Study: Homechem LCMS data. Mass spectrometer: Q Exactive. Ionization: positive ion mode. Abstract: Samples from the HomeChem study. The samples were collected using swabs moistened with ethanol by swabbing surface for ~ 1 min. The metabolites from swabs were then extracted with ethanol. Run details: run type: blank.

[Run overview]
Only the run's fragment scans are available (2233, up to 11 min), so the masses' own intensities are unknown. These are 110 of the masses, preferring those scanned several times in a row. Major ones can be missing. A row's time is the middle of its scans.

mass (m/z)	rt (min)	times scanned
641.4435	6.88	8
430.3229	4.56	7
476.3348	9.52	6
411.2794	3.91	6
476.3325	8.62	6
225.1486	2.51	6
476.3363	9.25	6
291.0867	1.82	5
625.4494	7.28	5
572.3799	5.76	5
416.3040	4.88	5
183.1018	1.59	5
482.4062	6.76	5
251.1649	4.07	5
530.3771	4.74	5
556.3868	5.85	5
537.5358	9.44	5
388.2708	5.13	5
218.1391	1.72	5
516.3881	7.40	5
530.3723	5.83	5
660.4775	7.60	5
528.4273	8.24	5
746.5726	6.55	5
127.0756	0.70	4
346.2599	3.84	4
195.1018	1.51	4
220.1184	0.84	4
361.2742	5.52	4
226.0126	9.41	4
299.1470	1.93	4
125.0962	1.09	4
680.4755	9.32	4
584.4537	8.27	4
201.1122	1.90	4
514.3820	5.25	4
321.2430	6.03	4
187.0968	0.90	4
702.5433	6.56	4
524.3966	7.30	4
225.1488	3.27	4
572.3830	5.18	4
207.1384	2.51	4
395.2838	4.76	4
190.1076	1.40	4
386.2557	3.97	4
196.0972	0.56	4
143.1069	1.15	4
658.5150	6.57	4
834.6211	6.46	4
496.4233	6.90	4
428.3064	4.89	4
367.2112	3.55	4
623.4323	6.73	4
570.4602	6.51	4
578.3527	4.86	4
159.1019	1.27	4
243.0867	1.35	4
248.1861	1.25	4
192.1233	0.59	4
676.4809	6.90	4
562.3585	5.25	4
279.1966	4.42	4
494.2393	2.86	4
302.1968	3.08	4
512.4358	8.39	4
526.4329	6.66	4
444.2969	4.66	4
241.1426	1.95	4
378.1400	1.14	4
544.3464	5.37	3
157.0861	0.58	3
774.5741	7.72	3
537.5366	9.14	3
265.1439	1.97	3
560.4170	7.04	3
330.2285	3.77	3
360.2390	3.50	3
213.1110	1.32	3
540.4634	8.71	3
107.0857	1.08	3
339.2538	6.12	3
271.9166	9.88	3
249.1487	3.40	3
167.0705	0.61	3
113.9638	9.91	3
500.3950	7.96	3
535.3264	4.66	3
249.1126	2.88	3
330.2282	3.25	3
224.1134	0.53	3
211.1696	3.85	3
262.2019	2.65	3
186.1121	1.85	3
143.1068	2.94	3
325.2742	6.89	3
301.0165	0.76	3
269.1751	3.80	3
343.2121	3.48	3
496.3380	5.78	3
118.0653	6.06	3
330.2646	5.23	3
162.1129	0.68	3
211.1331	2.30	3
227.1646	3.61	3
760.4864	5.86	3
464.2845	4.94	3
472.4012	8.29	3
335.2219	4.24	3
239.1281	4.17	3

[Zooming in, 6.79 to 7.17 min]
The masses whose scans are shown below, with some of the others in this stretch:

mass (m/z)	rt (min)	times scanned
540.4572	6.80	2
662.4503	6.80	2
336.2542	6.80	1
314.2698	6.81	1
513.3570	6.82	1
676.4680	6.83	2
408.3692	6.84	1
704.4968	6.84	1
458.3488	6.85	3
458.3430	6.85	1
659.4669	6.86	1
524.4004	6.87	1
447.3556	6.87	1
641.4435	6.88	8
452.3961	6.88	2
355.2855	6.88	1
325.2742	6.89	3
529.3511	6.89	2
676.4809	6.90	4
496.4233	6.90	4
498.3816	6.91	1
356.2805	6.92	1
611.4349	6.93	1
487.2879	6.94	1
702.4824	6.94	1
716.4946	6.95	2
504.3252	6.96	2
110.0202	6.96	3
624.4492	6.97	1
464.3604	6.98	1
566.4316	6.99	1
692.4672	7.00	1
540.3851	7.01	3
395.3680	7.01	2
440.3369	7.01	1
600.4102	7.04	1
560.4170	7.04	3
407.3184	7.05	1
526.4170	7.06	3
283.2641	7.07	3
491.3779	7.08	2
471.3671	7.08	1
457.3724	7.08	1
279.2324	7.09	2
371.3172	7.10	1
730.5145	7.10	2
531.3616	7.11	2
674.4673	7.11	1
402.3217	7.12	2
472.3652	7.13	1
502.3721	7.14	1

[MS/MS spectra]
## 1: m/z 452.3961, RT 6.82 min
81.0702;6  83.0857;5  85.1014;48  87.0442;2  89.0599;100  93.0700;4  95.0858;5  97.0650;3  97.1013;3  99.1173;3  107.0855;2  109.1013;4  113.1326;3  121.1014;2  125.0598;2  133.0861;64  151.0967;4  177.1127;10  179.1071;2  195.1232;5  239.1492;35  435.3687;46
Precursor loses NH3 to 435.3687. Assigned product ions: 435.3687 C24H51O6+, 239.1492 C10H23O6+, 85.1014 C6H13+. Tentatively CCCCCCCCCCCCCCOCCOCCOCCOCCOCCO or a related isomer (C24H50O6, [M+NH4]+). Estimated probability 0.53. Likely class: Organooxygen compounds.

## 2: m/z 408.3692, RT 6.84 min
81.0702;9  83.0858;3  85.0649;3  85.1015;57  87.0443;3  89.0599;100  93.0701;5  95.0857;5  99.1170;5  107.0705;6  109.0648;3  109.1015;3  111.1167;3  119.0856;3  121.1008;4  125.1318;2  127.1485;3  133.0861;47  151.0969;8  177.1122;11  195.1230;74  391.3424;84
Precursor loses NH3 to 391.3424. Assigned product ions: 391.3424 C22H47O5+, 195.1230 C8H19O5+, 85.1015 C6H13+, 81.0702 C6H9+. Tentatively 2-[2-[2-(2-tetradecoxyethoxy)ethoxy]ethoxy]ethanol, CCCCCCCCCCCCCCOCCOCCOCCOCCO or a related isomer (C22H46O5, [M+NH4]+). Estimated probability 0.68.

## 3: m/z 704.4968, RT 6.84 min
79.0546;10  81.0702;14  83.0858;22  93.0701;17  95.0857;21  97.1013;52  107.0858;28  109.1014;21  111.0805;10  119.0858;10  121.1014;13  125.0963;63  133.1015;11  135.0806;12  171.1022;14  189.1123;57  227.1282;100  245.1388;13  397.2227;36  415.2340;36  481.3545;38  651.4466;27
Assigned ions: 227.1282 C12H19O4+, 189.1123 C9H17O4+, 97.1013 C7H13+. Ion C37H70NO11+, likely [M+NH4]+ of C37H66O11; structure open. Estimated probability 0.99.

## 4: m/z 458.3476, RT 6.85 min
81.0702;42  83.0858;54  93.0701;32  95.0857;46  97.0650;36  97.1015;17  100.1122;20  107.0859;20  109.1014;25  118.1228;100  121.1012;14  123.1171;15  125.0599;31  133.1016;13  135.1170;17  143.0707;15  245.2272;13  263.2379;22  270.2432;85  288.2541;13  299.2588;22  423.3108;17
Precursor loses H2O + NH3 to 423.3108. Formula candidates: C25H48NO6+ 0.80. If C25H48NO6+: peaks explained: 270.2432 C16H32NO2+, 118.1228 C6H16NO+, 95.0857 C7H11+, 83.0858 C6H11+.

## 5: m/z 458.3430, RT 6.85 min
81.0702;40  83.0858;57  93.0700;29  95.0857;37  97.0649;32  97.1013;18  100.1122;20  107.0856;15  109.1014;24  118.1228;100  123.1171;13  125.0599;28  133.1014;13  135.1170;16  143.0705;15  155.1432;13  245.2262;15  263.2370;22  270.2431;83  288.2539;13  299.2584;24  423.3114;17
Low-mass fragments fit 118.1228 C6H16NO+, 97.0649 C6H9O+, 95.0857 C7H11+, 83.0858 C6H11+, 81.0702 C6H9+. Formula candidates: C24H48N3O3S+ 0.45.

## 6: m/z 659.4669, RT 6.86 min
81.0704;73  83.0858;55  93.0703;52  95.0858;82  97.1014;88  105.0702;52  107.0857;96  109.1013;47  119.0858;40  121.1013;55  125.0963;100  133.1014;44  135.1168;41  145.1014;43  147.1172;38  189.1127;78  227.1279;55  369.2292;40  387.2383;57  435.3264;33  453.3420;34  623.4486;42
Low-mass fragments fit 107.0857 C8H11+, 97.1014 C7H13+, 95.0858 C7H11+, 83.0858 C6H11+, 81.0704 C6H9+. Formula candidates: C36H68O8P+ 0.40; C43H63O5+ 0.27.

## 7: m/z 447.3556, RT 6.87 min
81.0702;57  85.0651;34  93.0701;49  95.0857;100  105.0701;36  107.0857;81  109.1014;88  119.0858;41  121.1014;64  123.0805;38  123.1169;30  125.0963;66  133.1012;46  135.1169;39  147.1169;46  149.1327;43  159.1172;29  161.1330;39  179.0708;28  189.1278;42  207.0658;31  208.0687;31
Low-mass fragments fit 109.1014 C8H13+, 107.0857 C8H11+, 95.0857 C7H11+, 93.0701 C7H9+, 81.0702 C6H9+. Formula candidates: C22H47N4O5+ 0.18.

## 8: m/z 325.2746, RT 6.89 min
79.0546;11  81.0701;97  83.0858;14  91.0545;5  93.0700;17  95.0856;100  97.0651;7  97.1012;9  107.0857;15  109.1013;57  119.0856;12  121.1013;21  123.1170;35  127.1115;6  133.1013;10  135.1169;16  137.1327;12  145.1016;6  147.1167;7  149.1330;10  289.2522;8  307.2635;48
Peaks explained: 307.2635 C20H35O2+, 109.1013 C8H13+, 95.0856 C7H11+, 81.0701 C6H9+. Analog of FA 20:2; mass difference +15.9949, +O. Ion C20H37O3+, neutral C20H36O3. Most simply an extra oxygen (hydroxylated or oxidized form), position undetermined.

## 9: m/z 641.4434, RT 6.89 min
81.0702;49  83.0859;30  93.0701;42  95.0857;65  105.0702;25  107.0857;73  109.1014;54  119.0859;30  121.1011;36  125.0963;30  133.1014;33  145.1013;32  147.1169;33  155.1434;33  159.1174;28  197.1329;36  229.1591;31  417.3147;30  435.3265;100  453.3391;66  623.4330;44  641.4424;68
Tentative composition C39H61O7+. Another ion of the same compound would help confirm this. Estimated probability 0.88.

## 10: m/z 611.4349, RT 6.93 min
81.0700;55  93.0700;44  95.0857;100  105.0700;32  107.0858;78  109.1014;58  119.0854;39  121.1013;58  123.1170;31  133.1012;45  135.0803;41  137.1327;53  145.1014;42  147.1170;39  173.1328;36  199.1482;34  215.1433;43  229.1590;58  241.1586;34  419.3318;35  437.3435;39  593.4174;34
Tentative composition C38H59O6+. This scan alone may not settle the call. Estimated probability 0.70.

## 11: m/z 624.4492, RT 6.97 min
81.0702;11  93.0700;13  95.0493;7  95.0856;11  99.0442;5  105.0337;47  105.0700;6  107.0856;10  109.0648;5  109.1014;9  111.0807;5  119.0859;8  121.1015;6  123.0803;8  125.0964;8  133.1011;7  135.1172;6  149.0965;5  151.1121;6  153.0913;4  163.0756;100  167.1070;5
Formula candidates: C35H62NO8+ 0.74. If C35H62NO8+: assigned ions: 163.0756 C10H11O2+, 105.0337 C7H5O+, 93.0700 C7H9+.

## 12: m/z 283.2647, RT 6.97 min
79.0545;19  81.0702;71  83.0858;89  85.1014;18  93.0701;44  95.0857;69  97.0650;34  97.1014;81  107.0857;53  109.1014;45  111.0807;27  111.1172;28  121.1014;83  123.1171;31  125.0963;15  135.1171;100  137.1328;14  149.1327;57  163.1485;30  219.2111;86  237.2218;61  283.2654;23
Fragment formulas: 219.2111 C16H27+, 135.1171 C10H15+, 97.1014 C7H13+, 83.0858 C6H11+. Level 3: C18H34O2 | [M+H]+ | FA 18:1 or isomer. The chain is known only by its carbons and double bonds. Class: fatty acid.

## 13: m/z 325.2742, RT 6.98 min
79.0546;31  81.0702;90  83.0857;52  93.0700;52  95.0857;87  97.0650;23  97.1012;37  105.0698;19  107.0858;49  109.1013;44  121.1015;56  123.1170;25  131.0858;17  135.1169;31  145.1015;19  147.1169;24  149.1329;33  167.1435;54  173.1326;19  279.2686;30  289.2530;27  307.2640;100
Fragments: 307.2640 C20H35O2+, 81.0702 C6H9+. Level 3: related to FA 20:2, with +O (+15.9949 Da). Ion C20H37O3+, neutral C20H36O3. Reads as an extra oxygen (hydroxylated or oxidized form). The formula is firmer than the structure.

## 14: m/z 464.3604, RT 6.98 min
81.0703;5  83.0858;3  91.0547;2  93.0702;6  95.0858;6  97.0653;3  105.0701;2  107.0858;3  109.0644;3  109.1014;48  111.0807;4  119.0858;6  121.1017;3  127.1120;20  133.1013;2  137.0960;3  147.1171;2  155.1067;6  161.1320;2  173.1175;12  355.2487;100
Tentative composition C24H50NO7+. This scan alone may not settle the call. Much of the strong signal is not assigned to this ion.

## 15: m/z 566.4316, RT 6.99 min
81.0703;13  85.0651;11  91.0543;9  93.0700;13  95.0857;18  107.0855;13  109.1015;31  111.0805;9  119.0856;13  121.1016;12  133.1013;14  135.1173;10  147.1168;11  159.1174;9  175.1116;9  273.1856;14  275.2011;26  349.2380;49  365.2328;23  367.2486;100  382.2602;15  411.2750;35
Low-mass fragments fit 119.0856 C9H11+, 109.1015 C8H13+, 95.0857 C7H11+, 93.0700 C7H9+, 81.0703 C6H9+.

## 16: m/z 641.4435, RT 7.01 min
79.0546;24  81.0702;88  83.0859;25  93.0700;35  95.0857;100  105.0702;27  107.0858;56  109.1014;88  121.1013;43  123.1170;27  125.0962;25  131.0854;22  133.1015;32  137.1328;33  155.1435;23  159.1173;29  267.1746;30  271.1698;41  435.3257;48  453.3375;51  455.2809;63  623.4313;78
Fragments: 623.4313 C39H59O6+, 109.1014 C8H13+, 95.0857 C7H11+, 81.0702 C6H9+. Ion formula C39H61O7+; adduct and structure open. Estimated probability 0.94.

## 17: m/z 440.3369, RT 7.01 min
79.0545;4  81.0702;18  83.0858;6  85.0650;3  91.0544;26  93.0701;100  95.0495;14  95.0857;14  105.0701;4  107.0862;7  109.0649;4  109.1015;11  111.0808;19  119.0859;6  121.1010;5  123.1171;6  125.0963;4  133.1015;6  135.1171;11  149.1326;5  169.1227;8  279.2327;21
Tentative composition C25H46NO5+. Estimated probability 0.81.

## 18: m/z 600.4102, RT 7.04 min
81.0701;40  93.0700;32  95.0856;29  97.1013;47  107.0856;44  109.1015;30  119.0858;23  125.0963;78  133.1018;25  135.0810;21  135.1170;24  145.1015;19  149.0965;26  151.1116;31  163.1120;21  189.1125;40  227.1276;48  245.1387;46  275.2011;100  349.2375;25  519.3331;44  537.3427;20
Tentative composition C32H58NO9+. Another ion of the same compound would help confirm this. Estimated probability 0.54.

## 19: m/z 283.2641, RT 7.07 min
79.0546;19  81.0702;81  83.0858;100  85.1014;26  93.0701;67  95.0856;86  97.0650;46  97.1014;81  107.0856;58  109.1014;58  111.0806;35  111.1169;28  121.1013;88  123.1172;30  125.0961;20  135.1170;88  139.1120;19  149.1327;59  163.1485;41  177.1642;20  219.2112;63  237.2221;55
Fragment formulas: 135.1170 C10H15+, 97.1014 C7H13+, 95.0856 C7H11+, 83.0858 C6H11+. Ion formula C18H35O2+; adduct and structure open. Estimated probability 1.00.

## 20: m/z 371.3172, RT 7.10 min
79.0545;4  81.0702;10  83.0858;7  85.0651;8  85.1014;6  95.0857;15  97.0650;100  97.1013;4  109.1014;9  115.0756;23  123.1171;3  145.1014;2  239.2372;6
Tentative composition C22H43O4+. Another ion of the same compound would help confirm this. Estimated probability 0.80.

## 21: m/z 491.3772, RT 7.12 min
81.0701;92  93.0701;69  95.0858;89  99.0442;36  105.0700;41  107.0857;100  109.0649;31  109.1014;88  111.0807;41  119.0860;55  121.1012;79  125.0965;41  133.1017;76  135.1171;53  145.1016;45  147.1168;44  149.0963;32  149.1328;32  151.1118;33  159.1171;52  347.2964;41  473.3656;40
Precursor loses H2O to 473.3656. Low-mass fragments fit 109.1014 C8H13+, 107.0857 C8H11+, 95.0858 C7H11+, 93.0701 C7H9+, 81.0701 C6H9+. Formula candidates: C29H52N2O2P+ 0.55. The first would be C29H51N2O2P as [M+H]+.

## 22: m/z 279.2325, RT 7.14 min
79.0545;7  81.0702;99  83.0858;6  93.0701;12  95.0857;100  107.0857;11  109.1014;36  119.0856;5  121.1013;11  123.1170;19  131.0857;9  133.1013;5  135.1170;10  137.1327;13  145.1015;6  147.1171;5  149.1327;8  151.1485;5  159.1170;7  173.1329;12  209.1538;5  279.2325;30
[M+H]+ of FA 18:3, C18H30O2; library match, given at the level the spectrum supports. Class: fatty acid.

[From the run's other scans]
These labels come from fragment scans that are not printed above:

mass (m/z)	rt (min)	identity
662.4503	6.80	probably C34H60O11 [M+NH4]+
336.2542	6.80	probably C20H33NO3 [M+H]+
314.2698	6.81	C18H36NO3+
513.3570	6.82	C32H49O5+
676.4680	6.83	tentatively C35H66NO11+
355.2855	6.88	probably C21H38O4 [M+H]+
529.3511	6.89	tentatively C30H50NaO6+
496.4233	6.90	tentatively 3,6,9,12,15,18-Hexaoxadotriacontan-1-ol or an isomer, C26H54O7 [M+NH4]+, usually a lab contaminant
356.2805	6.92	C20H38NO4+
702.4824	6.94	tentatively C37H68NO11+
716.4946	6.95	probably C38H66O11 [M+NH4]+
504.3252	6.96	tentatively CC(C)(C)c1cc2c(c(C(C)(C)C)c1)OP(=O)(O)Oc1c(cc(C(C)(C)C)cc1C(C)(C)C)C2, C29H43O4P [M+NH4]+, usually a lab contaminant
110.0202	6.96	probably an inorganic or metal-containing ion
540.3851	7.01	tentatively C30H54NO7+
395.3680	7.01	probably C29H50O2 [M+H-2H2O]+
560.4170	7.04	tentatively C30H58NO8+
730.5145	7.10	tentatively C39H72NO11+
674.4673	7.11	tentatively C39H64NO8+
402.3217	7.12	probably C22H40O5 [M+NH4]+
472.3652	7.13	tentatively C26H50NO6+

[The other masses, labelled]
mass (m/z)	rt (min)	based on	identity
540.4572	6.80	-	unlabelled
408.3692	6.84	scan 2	tentatively 2-[2-[2-(2-tetradecoxyethoxy)ethoxy]ethoxy]ethanol or an isomer, C22H46O5 [M+NH4]+, usually a lab contaminant
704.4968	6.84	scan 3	probably C37H66O11 [M+NH4]+
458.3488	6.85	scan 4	unlabelled
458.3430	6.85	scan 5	unlabelled
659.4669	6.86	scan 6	unlabelled
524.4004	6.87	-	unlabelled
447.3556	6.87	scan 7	unlabelled
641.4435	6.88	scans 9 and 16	tentatively C39H61O7+
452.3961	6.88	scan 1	tentatively CCCCCCCCCCCCCCOCCOCCOCCOCCOCCO or an isomer, C24H50O6 [M+NH4]+, usually a lab contaminant
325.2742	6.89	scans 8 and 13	C20H37O3+
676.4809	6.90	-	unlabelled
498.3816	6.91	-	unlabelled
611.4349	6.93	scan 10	tentatively C38H59O6+
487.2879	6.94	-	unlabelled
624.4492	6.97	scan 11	unlabelled
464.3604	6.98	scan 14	tentatively C24H50NO7+ (the spectrum may be mixed)
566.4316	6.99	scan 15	unlabelled
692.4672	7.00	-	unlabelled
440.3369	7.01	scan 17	tentatively C25H46NO5+
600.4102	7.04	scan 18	tentatively C32H58NO9+
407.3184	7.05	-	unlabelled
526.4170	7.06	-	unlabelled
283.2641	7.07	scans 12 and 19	tentatively FA 18:1 or an isomer, C18H34O2 [M+H]+
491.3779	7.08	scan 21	unlabelled
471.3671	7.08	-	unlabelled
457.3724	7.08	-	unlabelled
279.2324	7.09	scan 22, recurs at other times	putatively FA 18:3, C18H30O2 [M+H]+ (perhaps background, or a peak's tail)
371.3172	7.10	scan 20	tentatively C22H43O4+
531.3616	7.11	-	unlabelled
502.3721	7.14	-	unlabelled